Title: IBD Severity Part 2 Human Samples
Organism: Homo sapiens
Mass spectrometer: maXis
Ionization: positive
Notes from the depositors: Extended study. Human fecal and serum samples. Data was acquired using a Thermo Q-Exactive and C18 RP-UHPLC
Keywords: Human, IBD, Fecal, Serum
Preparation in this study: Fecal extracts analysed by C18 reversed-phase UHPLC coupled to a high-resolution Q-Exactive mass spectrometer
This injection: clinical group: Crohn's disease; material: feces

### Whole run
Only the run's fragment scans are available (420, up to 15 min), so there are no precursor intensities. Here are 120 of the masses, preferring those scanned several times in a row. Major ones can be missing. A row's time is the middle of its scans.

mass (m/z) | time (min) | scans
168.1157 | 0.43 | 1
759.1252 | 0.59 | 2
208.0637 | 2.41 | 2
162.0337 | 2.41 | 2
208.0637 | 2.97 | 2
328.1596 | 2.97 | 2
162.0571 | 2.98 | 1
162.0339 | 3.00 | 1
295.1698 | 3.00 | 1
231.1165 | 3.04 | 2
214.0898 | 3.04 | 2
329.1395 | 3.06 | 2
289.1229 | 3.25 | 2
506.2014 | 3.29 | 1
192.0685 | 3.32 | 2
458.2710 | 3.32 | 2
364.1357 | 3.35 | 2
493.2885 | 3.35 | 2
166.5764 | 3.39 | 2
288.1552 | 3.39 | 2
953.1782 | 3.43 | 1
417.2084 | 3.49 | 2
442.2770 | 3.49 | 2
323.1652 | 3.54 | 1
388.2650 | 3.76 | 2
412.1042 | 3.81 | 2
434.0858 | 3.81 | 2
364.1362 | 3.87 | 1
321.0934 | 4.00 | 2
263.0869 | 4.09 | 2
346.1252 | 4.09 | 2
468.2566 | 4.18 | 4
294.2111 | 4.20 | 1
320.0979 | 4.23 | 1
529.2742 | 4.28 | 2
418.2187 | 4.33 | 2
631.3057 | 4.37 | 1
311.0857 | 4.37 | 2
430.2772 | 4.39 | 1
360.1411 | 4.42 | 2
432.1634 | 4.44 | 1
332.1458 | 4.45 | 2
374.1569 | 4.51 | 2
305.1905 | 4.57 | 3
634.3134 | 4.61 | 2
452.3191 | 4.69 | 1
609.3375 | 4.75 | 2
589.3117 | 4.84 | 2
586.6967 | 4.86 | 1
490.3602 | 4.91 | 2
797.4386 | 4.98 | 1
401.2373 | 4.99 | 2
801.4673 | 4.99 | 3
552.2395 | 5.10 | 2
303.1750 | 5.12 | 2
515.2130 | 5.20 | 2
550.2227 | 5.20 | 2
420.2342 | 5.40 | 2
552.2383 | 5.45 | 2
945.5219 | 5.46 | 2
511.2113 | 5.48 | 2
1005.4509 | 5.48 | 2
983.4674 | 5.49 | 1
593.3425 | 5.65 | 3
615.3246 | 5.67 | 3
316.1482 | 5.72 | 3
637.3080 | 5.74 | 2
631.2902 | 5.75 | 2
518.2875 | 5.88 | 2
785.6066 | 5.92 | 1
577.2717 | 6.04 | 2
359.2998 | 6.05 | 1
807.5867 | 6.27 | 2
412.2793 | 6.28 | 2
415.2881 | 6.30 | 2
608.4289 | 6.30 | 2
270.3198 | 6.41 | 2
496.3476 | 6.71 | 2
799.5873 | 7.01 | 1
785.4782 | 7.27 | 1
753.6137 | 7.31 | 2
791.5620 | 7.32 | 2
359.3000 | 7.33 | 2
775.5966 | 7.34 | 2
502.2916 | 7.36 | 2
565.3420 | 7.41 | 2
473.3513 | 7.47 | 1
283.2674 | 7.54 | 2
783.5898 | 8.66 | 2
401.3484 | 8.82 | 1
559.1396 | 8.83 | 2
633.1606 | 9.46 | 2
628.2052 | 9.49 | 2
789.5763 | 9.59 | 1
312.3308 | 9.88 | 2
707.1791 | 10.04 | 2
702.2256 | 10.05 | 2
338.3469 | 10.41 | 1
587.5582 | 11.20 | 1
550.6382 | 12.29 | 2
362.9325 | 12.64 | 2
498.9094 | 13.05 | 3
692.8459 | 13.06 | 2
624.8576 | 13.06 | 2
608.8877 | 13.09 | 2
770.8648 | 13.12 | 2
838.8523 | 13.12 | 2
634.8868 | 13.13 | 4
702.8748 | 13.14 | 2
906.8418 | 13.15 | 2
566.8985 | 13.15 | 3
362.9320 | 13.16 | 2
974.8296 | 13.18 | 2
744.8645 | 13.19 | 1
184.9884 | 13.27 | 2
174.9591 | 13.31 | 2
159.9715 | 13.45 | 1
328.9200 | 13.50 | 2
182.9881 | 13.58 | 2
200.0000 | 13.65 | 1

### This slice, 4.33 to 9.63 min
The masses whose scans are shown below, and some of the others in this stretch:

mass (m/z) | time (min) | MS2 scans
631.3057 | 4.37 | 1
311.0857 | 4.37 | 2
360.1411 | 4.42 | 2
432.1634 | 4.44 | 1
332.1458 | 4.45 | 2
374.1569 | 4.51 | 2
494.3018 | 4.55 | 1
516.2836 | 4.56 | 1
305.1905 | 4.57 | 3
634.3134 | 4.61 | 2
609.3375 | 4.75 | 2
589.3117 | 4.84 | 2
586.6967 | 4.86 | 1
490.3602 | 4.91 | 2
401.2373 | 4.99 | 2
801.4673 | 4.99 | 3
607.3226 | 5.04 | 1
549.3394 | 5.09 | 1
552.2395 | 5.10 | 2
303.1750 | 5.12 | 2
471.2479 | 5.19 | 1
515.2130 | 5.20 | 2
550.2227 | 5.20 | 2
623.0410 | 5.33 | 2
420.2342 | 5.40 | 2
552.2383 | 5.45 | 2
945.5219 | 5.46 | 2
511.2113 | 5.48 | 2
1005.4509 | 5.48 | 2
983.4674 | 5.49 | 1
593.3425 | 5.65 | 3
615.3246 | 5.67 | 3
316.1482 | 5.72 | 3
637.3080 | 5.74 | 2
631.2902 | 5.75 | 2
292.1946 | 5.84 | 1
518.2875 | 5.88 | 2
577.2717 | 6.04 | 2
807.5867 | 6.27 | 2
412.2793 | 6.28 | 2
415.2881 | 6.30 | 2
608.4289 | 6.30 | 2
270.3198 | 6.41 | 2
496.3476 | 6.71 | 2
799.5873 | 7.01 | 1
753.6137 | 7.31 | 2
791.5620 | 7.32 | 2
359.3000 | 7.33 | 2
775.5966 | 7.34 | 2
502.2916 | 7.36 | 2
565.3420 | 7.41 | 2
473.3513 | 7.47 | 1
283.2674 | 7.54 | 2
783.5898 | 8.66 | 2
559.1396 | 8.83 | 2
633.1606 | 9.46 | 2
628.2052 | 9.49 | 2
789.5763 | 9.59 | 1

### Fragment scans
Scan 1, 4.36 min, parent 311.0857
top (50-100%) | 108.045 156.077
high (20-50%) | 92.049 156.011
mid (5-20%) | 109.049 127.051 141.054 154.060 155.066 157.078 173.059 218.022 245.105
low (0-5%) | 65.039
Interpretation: [M+H]+ of C12H14N4O4S; best candidate, uncertain: Sulfadimethoxine, COc1cc(NS(=O)(=O)c2ccc(N)cc2)nc(OC)n1. This scan alone may not settle the call.
Ranked candidates for C12H14N4O4S [M+H]+:
Sulfadimethoxine, COc1cc(NS(=O)(=O)c2ccc(N)cc2)nc(OC)n1, p=63%
sulphamoprine, COc1cc(OC)nc(NS(=O)(=O)c2ccc(N)cc2)n1, p=7%
Sulfadoxine, COc1ncnc(NS(=O)(=O)c2ccc(N)cc2)c1OC, p=4%
other, p=26%
Peak formulas, by exact mass:
65.039 C5H5+
92.049 C6H6N+
108.045 C6H6NO+
127.051 C5H7N2O2+
141.054 C7H9O3+
154.060 C6H8N3O2+
156.011 C6H6NO2S+
156.077 C6H10N3O2+
218.022 C6H8N3O4S+ (C6H7N lost)

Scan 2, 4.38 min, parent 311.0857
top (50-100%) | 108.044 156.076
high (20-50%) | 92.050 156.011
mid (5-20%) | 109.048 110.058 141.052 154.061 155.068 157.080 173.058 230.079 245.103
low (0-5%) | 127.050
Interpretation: [M+H]+ of C12H14N4O4S; best candidate, uncertain: Sulfadimethoxine, COc1cc(NS(=O)(=O)c2ccc(N)cc2)nc(OC)n1. This scan alone may not settle the call.
Ranked candidates for C12H14N4O4S [M+H]+:
Sulfadimethoxine, COc1cc(NS(=O)(=O)c2ccc(N)cc2)nc(OC)n1, p=51%
sulphamoprine, COc1cc(OC)nc(NS(=O)(=O)c2ccc(N)cc2)n1, p=6%
Sulfadoxine, COc1ncnc(NS(=O)(=O)c2ccc(N)cc2)c1OC, p=3%
other, p=40%
Peak formulas, by exact mass:
92.050 C6H6N+
108.044 C6H6NO+
127.050 C5H7N2O2+
154.061 C6H8N3O2+
156.011 C6H6NO2S+
156.076 C6H10N3O2+
245.103 C12H13N4O2+ (H2O2S lost)

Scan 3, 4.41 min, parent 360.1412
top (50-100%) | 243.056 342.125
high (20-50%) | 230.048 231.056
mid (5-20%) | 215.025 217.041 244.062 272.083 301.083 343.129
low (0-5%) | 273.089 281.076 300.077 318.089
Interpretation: [M+H]+ of C18H18FN3O4; a weak lead is O=CN1CCN(c2cc3c(cc2F)c(=O)c(C(=O)O)cn3C2CC2)CC1 or something close to it. Likely class: Quinolines and derivatives. This scan alone may not settle the call.
Ranked candidates for C18H18FN3O4 [M+H]+:
O=CN1CCN(c2cc3c(cc2F)c(=O)c(C(=O)O)cn3C2CC2)CC1, p=22%
CN1CCN(c2cc3c(cc2F)c(=O)c(C(=O)O)cn3C2CC2)CC1=O, p=19%
O=C1CCN(c2cc3c(cc2F)c(=O)c(C(=O)O)cn3C2CC2)CCN1, p=7%
other, p=52%
Peak formulas, by exact mass:
300.077 C15H11FN3O3+ (C3H8O lost)
301.083 C17H14FO4+ (CH5N3 lost)
318.089 C15H13FN3O4+ (C3H6 lost)
342.125 C18H17FN3O3+ (H2O lost)

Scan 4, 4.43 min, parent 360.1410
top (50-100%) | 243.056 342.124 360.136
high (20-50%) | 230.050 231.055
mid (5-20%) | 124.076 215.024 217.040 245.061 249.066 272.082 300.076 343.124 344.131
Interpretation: [M+H]+ of C18H18FN3O4; a weak lead is O=CN1CCN(c2cc3c(cc2F)c(=O)c(C(=O)O)cn3C2CC2)CC1 or something close to it. Likely class: Quinolines and derivatives.
Ranked candidates for C18H18FN3O4 [M+H]+:
O=CN1CCN(c2cc3c(cc2F)c(=O)c(C(=O)O)cn3C2CC2)CC1, p=27%
CN1CCN(c2cc3c(cc2F)c(=O)c(C(=O)O)cn3C2CC2)CC1=O, p=24%
O=C1CCN(c2cc3c(cc2F)c(=O)c(C(=O)O)cn3C2CC2)CCN1, p=9%
other, p=40%
Peak formulas, by exact mass:
217.040 C11H6FN2O2+
300.076 C15H11FN3O3+ (C3H8O lost)
342.124 C18H17FN3O3+ (H2O lost)
360.136 C18H19FN3O4+ precursor

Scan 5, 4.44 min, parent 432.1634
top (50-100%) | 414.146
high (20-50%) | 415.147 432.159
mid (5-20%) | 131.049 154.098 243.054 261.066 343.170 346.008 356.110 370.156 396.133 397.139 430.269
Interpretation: [M+H]+ of C21H22FN3O6; best candidate, uncertain: O=C(O)CCC(=O)N1CCN(c2cc3c(cc2F)c(=O)c(C(=O)O)cn3C2CC2)CC1. Likely class: Quinolines and derivatives.
Ranked candidates for C21H22FN3O6 [M+H]+:
O=C(O)CCC(=O)N1CCN(c2cc3c(cc2F)c(=O)c(C(=O)O)cn3C2CC2)CC1, p=65%
other, p=35%
Peak formulas, by exact mass:
243.054 C13H8FN2O2+
261.066 C13H10FN2O3+
356.110 C19H18NO6+ (C2H5FN2 lost)
370.156 C20H21FN3O3+ (CH2O3 lost)
396.133 C21H19FN3O4+ (2 H2O lost)
397.139 C21H21N2O6+ (H2FN lost)
414.146 C21H21FN3O5+ (H2O lost)
432.159 C21H23FN3O6+ precursor

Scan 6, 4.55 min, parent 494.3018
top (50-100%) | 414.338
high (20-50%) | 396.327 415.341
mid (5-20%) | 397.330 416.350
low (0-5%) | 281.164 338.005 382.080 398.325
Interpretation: Ion C27H44NO5S+, likely [M+H]+ of C27H43NO5S; structure open.
Peak formulas, by exact mass:
396.327 C27H42NO+ (H2O4S lost)
414.338 C27H44NO2+ (SO3 lost)

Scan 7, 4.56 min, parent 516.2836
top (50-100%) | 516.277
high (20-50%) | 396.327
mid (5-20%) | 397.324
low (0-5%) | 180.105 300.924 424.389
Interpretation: Comes out with scan 6, and together they fit one molecule, C27H43NO5S, as [M+H]+ there and [M+Na]+ here. So this ion is probably C27H43NNaO5S+.

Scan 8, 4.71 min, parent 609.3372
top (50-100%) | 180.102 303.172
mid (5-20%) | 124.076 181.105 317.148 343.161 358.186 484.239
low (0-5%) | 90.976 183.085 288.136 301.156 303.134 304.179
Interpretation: Ion formula probably C33H45N4O7+. This scan alone may not settle the call.
Ranked candidates for C33H44N4O7 [M+H]+:
CCC1=C(C)C(Cc2[nH]c(Cc3[nH]c(CC4NC(=O)C(C)=C4CCO)c(C)c3CCC(=O)O)c(CCC(=O)O)c2C)NC1=O, p=16%
other, p=84%
Peak formulas, by exact mass:
124.076 C7H10NO+
180.102 C10H14NO2+
304.179 C20H22N3+
484.239 C26H34N3O6+

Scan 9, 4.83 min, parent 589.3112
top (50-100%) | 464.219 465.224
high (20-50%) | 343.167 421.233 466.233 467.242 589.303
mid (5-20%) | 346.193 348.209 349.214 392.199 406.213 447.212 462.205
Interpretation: Ion C33H41N4O6+, likely [M+H]+ of C33H40N4O6; structure open. Likely class: Tetrapyrroles and derivatives. This scan alone may not settle the call.
Ranked candidates for C33H40N4O6 [M+H]+:
CC=C1C(=CC2=NC(=Cc3[nH]c(CC4NC(=O)C(CC)=C4C)c(C)c3CCC(=O)O)C(CCC(=O)O)=C2C)NC(=O)C1C (in silico), p=10%
other, p=90%
Peak formulas, by exact mass:
348.209 C15H30N3O6+
447.212 C28H31O5+
465.224 C28H33O6+
589.303 C33H41N4O6+ precursor

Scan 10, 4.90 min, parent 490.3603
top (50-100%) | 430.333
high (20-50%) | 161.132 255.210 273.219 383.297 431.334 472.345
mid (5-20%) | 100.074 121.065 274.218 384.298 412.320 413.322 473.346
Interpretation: Ion formula probably C29H48NO5+. This scan alone may not settle the call.
Ranked candidates for C29H47NO5 [M+H]+:
CC(=O)OC1CC(CO)CNC12OC1CC3C4CCC5CC(O)CCC5(C)C4CCC3(C)C1C2C (in silico), p=10%
other, p=90%
Peak formulas, by exact mass:
100.074 C5H10NO+
121.065 C8H9O+
161.132 C12H17+
255.210 C19H27+
273.219 C19H29O+
274.218 C18H28NO+
383.297 C26H39O2+
412.320 C27H42NO2+ (C2H6O3 lost)
413.322 C24H45O5+ (C5H3N lost)
430.333 C27H44NO3+ (C2H4O2 lost)

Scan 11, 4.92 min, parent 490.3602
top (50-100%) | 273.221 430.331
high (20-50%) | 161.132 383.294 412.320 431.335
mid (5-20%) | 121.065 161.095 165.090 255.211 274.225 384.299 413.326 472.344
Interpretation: Ion formula probably C29H48NO5+. This scan alone may not settle the call.
Peak formulas, by exact mass:
121.065 C8H9O+
161.095 C11H13O+
161.132 C12H17+
165.090 C10H13O2+
255.211 C19H27+
273.221 C19H29O+
383.294 C26H39O2+
412.320 C27H42NO2+ (C2H6O3 lost)
430.331 C27H44NO3+ (C2H4O2 lost)
472.344 C29H46NO4+ (H2O lost)

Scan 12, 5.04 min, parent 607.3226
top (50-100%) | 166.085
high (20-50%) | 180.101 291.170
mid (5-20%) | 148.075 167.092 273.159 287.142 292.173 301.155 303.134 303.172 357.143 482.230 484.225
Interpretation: Ion C33H43N4O7+, likely [M+H]+ of C33H42N4O7; structure open. Likely class: Tetrapyrroles and derivatives.
Peak formulas, by exact mass:
148.075 C9H10NO+
166.085 C9H12NO2+
180.101 C10H14NO2+
287.142 C21H19O+
484.225 C27H34NO7+

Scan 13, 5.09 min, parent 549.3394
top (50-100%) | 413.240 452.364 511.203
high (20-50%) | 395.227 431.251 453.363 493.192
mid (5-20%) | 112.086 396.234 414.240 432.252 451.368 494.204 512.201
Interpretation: Ion C28H50N2NaO5S+, likely [M+Na]+ of C28H50N2O5S; structure open. Another ion of the same compound would help confirm this.
Peak formulas, by exact mass:
396.234 C25H34NOS+
451.368 C28H48N2NaO+ (H2O4S lost)

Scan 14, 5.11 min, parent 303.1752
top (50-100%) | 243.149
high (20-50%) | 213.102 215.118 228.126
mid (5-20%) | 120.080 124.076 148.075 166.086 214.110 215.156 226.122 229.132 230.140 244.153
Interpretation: Ion formula probably C17H23N2O3+. This scan alone may not settle the call.
Ranked candidates for C17H22N2O3 [M+H]+:
CCC1=C(C)C(=O)NC1=Cc1[nH]c(C)c(CCC(=O)O)c1C, p=11%
other, p=89%
Peak formulas, by exact mass:
120.080 C8H10N+
124.076 C7H10NO+
148.075 C9H10NO+
166.086 C9H12NO2+
213.102 C13H13N2O+ (C4H10O2 lost)
215.118 C13H15N2O+ (C4H8O2 lost)
226.122 C15H16NO+ (C2H7NO2 lost)
229.132 C14H17N2O+ (C3H6O2 lost)
243.149 C15H19N2O+ (C2H4O2 lost)

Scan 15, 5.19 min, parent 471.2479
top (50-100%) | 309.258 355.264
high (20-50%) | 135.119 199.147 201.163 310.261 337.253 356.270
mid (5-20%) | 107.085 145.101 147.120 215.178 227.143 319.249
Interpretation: Ion C24H39O7S+, likely [M+H]+ of C24H38O7S; structure open. Likely class: Steroids and steroid derivatives. This scan alone may not settle the call.
Peak formulas, by exact mass:
107.085 C8H11+
145.101 C11H13+
147.120 C8H19S+
199.147 C15H19+
201.163 C15H21+
215.178 C16H23+
319.249 C17H35O5+
355.264 C21H39O2S+

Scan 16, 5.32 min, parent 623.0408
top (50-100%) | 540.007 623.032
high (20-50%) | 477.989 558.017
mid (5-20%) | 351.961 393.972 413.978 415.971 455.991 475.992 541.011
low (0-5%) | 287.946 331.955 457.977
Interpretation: Likely inorganic or metal-containing ion. This scan alone may not settle the call.

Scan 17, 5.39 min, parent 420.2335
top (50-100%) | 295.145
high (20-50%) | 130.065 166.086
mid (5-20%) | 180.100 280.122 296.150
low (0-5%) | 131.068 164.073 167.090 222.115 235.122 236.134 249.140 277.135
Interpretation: Ion formula probably C25H30N3O3+.
Peak formulas, by exact mass:
130.065 C9H8N+
166.086 C9H12NO2+
180.100 C10H14NO2+
277.135 C18H17N2O+

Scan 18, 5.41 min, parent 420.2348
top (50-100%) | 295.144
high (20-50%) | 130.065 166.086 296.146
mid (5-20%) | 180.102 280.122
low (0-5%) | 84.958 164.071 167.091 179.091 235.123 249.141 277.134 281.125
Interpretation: Ion formula probably C25H30N3O3+.
Peak formulas, by exact mass:
130.065 C9H8N+
166.086 C9H12NO2+
180.102 C10H14NO2+
235.123 C16H15N2+

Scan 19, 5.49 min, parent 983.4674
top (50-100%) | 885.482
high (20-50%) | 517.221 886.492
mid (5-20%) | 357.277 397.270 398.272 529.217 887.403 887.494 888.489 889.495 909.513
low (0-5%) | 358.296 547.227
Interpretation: Ion formula probably C48H80KO14S2+. Another ion of the same compound would help confirm this.

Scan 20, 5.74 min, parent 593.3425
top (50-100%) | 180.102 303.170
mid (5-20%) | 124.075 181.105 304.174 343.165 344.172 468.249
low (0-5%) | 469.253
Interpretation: Ion formula probably C33H45N4O6+. This scan alone may not settle the call.
Ranked candidates for C33H44N4O6 [M+H]+:
Urobilinogen, CCC1=C(C)C(Cc2[nH]c(Cc3[nH]c(CC4NC(=O)C(C)=C4CC)c(C)c3CCC(=O)O)c(CCC(=O)O)c2C)NC1=O, p=25%
CCC1=C(C)C(Cc2[nH]c(Cc3[nH]c(CC4NC(=O)C(CC)=C4C)c(C)c3CCC(=O)O)c(CCC(=O)O)c2C)NC1=O, p=8%
other, p=67%
Peak formulas, by exact mass:
124.075 C7H10NO+
180.102 C10H14NO2+
344.172 C22H22N3O+

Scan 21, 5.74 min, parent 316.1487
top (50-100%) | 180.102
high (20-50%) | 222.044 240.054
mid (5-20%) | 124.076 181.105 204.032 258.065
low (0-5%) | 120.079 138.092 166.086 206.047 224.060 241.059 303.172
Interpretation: Likely calcium adduct ion: CaC13H26NO5+.

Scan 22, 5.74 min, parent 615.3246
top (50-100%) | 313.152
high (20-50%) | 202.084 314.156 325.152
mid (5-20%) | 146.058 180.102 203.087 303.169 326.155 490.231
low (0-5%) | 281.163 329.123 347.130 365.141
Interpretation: [M+Na]+ of C33H44N4O6; best candidate, uncertain: Urobilinogen, CCC1=C(C)C(Cc2[nH]c(Cc3[nH]c(CC4NC(=O)C(C)=C4CC)c(C)c3CCC(=O)O)c(CCC(=O)O)c2C)NC1=O. Likely class: Tetrapyrroles and derivatives. This scan alone may not settle the call.
Ranked candidates for C33H44N4O6 [M+Na]+:
Urobilinogen, CCC1=C(C)C(Cc2[nH]c(Cc3[nH]c(CC4NC(=O)C(C)=C4CC)c(C)c3CCC(=O)O)c(CCC(=O)O)c2C)NC1=O, p=68%
CCC1=C(C)C(Cc2[nH]c(Cc3[nH]c(CC4NC(=O)C(CC)=C4C)c(C)c3CCC(=O)O)c(CCC(=O)O)c2C)NC1=O, p=7%
other, p=25%
Peak formulas, by exact mass:
180.102 C10H14NO2+

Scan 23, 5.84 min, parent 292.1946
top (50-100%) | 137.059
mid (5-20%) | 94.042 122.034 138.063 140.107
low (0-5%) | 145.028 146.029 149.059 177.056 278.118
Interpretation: Ion C17H26NO3+, likely [M+H]+ of C17H25NO3; structure open.
Ranked candidates for C17H25NO3 [M+H]+:
CCCCCCCNC(=O)C=Cc1ccc(O)c(OC)c1 (in silico), p=14%
N-[(4-hydroxy-3-methoxyphenyl)methyl]non-6-enamide, CCC=CCCCCC(=O)NCc1ccc(O)c(OC)c1, p=4%
other, p=82%
Peak formulas, by exact mass:
137.059 C8H9O2+
140.107 C8H14NO+
149.059 C9H9O2+

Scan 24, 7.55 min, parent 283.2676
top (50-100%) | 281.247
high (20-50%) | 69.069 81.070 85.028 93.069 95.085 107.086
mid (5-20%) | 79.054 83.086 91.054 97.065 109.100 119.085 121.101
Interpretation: Ion formula probably C18H35O2+. This scan alone may not settle the call.
Peak formulas, by exact mass:
69.069 C5H9+
79.054 C6H7+
81.070 C6H9+
83.086 C6H11+
85.028 C4H5O2+
91.054 C7H7+
93.069 C7H9+
95.085 C7H11+
97.065 C6H9O+
107.086 C8H11+
109.100 C8H13+
119.085 C9H11+
121.101 C9H13+

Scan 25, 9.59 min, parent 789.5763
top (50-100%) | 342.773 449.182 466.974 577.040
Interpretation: Ion formula probably C48H78NaO7+. Another ion of the same compound would help confirm this.

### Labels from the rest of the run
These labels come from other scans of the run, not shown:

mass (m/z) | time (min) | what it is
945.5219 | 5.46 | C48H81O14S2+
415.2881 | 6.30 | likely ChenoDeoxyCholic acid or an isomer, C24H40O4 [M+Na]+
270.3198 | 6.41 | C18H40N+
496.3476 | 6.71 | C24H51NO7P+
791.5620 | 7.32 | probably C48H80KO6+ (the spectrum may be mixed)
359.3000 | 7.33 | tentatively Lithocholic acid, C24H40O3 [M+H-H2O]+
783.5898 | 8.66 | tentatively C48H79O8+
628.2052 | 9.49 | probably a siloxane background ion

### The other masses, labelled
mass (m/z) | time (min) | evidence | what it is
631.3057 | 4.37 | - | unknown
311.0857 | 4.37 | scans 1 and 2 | tentatively Sulfadimethoxine, C12H14N4O4S [M+H]+, often an added standard
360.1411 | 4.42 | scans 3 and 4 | tentatively O=CN1CCN(c2cc3c(cc2F)c(=O)c(C(=O)O)cn3C2CC2)CC1 or an isomer, C18H18FN3O4 [M+H]+
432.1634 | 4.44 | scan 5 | tentatively O=C(O)CCC(=O)N1CCN(c2cc3c(cc2F)c(=O)c(C(=O)O)cn3C2CC2)CC1, C21H22FN3O6 [M+H]+
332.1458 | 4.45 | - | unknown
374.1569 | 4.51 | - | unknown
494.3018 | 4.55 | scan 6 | probably C27H43NO5S [M+H]+
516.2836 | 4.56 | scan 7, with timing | probably [M+Na]+ of the molecule that gives 494.3018 (C27H43NO5S)
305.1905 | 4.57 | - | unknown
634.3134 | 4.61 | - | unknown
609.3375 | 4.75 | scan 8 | tentatively C33H45N4O7+
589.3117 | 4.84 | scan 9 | probably C33H40N4O6 [M+H]+
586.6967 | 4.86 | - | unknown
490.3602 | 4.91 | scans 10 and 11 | tentatively C29H48NO5+
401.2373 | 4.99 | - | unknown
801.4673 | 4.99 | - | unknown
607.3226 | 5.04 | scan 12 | probably C33H42N4O7 [M+H]+
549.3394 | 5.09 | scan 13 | probably C28H50N2O5S [M+Na]+
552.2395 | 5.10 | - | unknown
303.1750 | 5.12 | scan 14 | tentatively C17H23N2O3+
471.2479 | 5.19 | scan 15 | probably C24H38O7S [M+H]+
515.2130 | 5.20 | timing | probably [M+2Na-H]+ of the molecule that gives 471.2479 (C24H38O7S)
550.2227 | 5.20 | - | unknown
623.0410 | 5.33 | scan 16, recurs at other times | probably an inorganic or metal-containing ion (perhaps background, or a peak's tail)
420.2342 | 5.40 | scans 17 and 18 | tentatively C25H30N3O3+
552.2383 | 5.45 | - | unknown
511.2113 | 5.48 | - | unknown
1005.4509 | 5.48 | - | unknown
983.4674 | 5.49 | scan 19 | tentatively C48H80KO14S2+
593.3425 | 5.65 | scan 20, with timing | probably [M+H]+ of the molecule that gives 615.3246 (tentatively Urobilinogen)
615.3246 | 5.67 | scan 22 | tentatively Urobilinogen, C33H44N4O6 [M+Na]+
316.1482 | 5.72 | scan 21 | probably a calcium adduct ion
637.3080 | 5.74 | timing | probably [M+2Na-H]+ of the molecule that gives 615.3246 (tentatively Urobilinogen)
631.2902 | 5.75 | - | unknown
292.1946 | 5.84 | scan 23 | probably C17H25NO3 [M+H]+
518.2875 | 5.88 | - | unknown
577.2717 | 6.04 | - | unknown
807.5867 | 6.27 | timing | probably [2M+Na]+ of the molecule that gives 415.2881 (likely ChenoDeoxyCholic acid or an isomer)
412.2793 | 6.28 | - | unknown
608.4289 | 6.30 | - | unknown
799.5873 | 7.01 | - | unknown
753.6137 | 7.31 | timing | probably [2M+H]+ of the molecule that gives 359.3000 (tentatively Lithocholic acid)
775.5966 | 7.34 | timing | probably [2M+Na]+ of the molecule that gives 359.3000 (tentatively Lithocholic acid)
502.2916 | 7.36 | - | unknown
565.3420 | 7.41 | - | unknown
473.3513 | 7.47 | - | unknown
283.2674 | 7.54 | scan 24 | tentatively C18H35O2+
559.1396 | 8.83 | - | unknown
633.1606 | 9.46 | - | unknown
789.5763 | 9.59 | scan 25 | tentatively C48H78NaO7+

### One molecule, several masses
- At 4.55 min, 2 masses probably come from one molecule, C27H43NO5S: 494.3018 [M+H]+ and 516.2836 [M+Na]+.
- At 5.19 min, 2 masses probably come from one molecule, C24H38O7S: 471.2479 [M+H]+ and 515.2130 [M+2Na-H]+.
- At 5.67 min, 3 masses probably come from one molecule, tentatively Urobilinogen (C33H44N4O6): 615.3246 [M+Na]+, 593.3425 [M+H]+ and 637.3080 [M+2Na-H]+.
- At 6.30 min, 2 masses probably come from one molecule, likely ChenoDeoxyCholic acid or an isomer (C24H40O4): 415.2881 [M+Na]+ and 807.5867 [2M+Na]+.
- At 7.33 min, 3 masses probably come from one molecule, tentatively Lithocholic acid (C24H40O3): 359.3000 [M+H-H2O]+, 753.6137 [2M+H]+ and 775.5966 [2M+Na]+.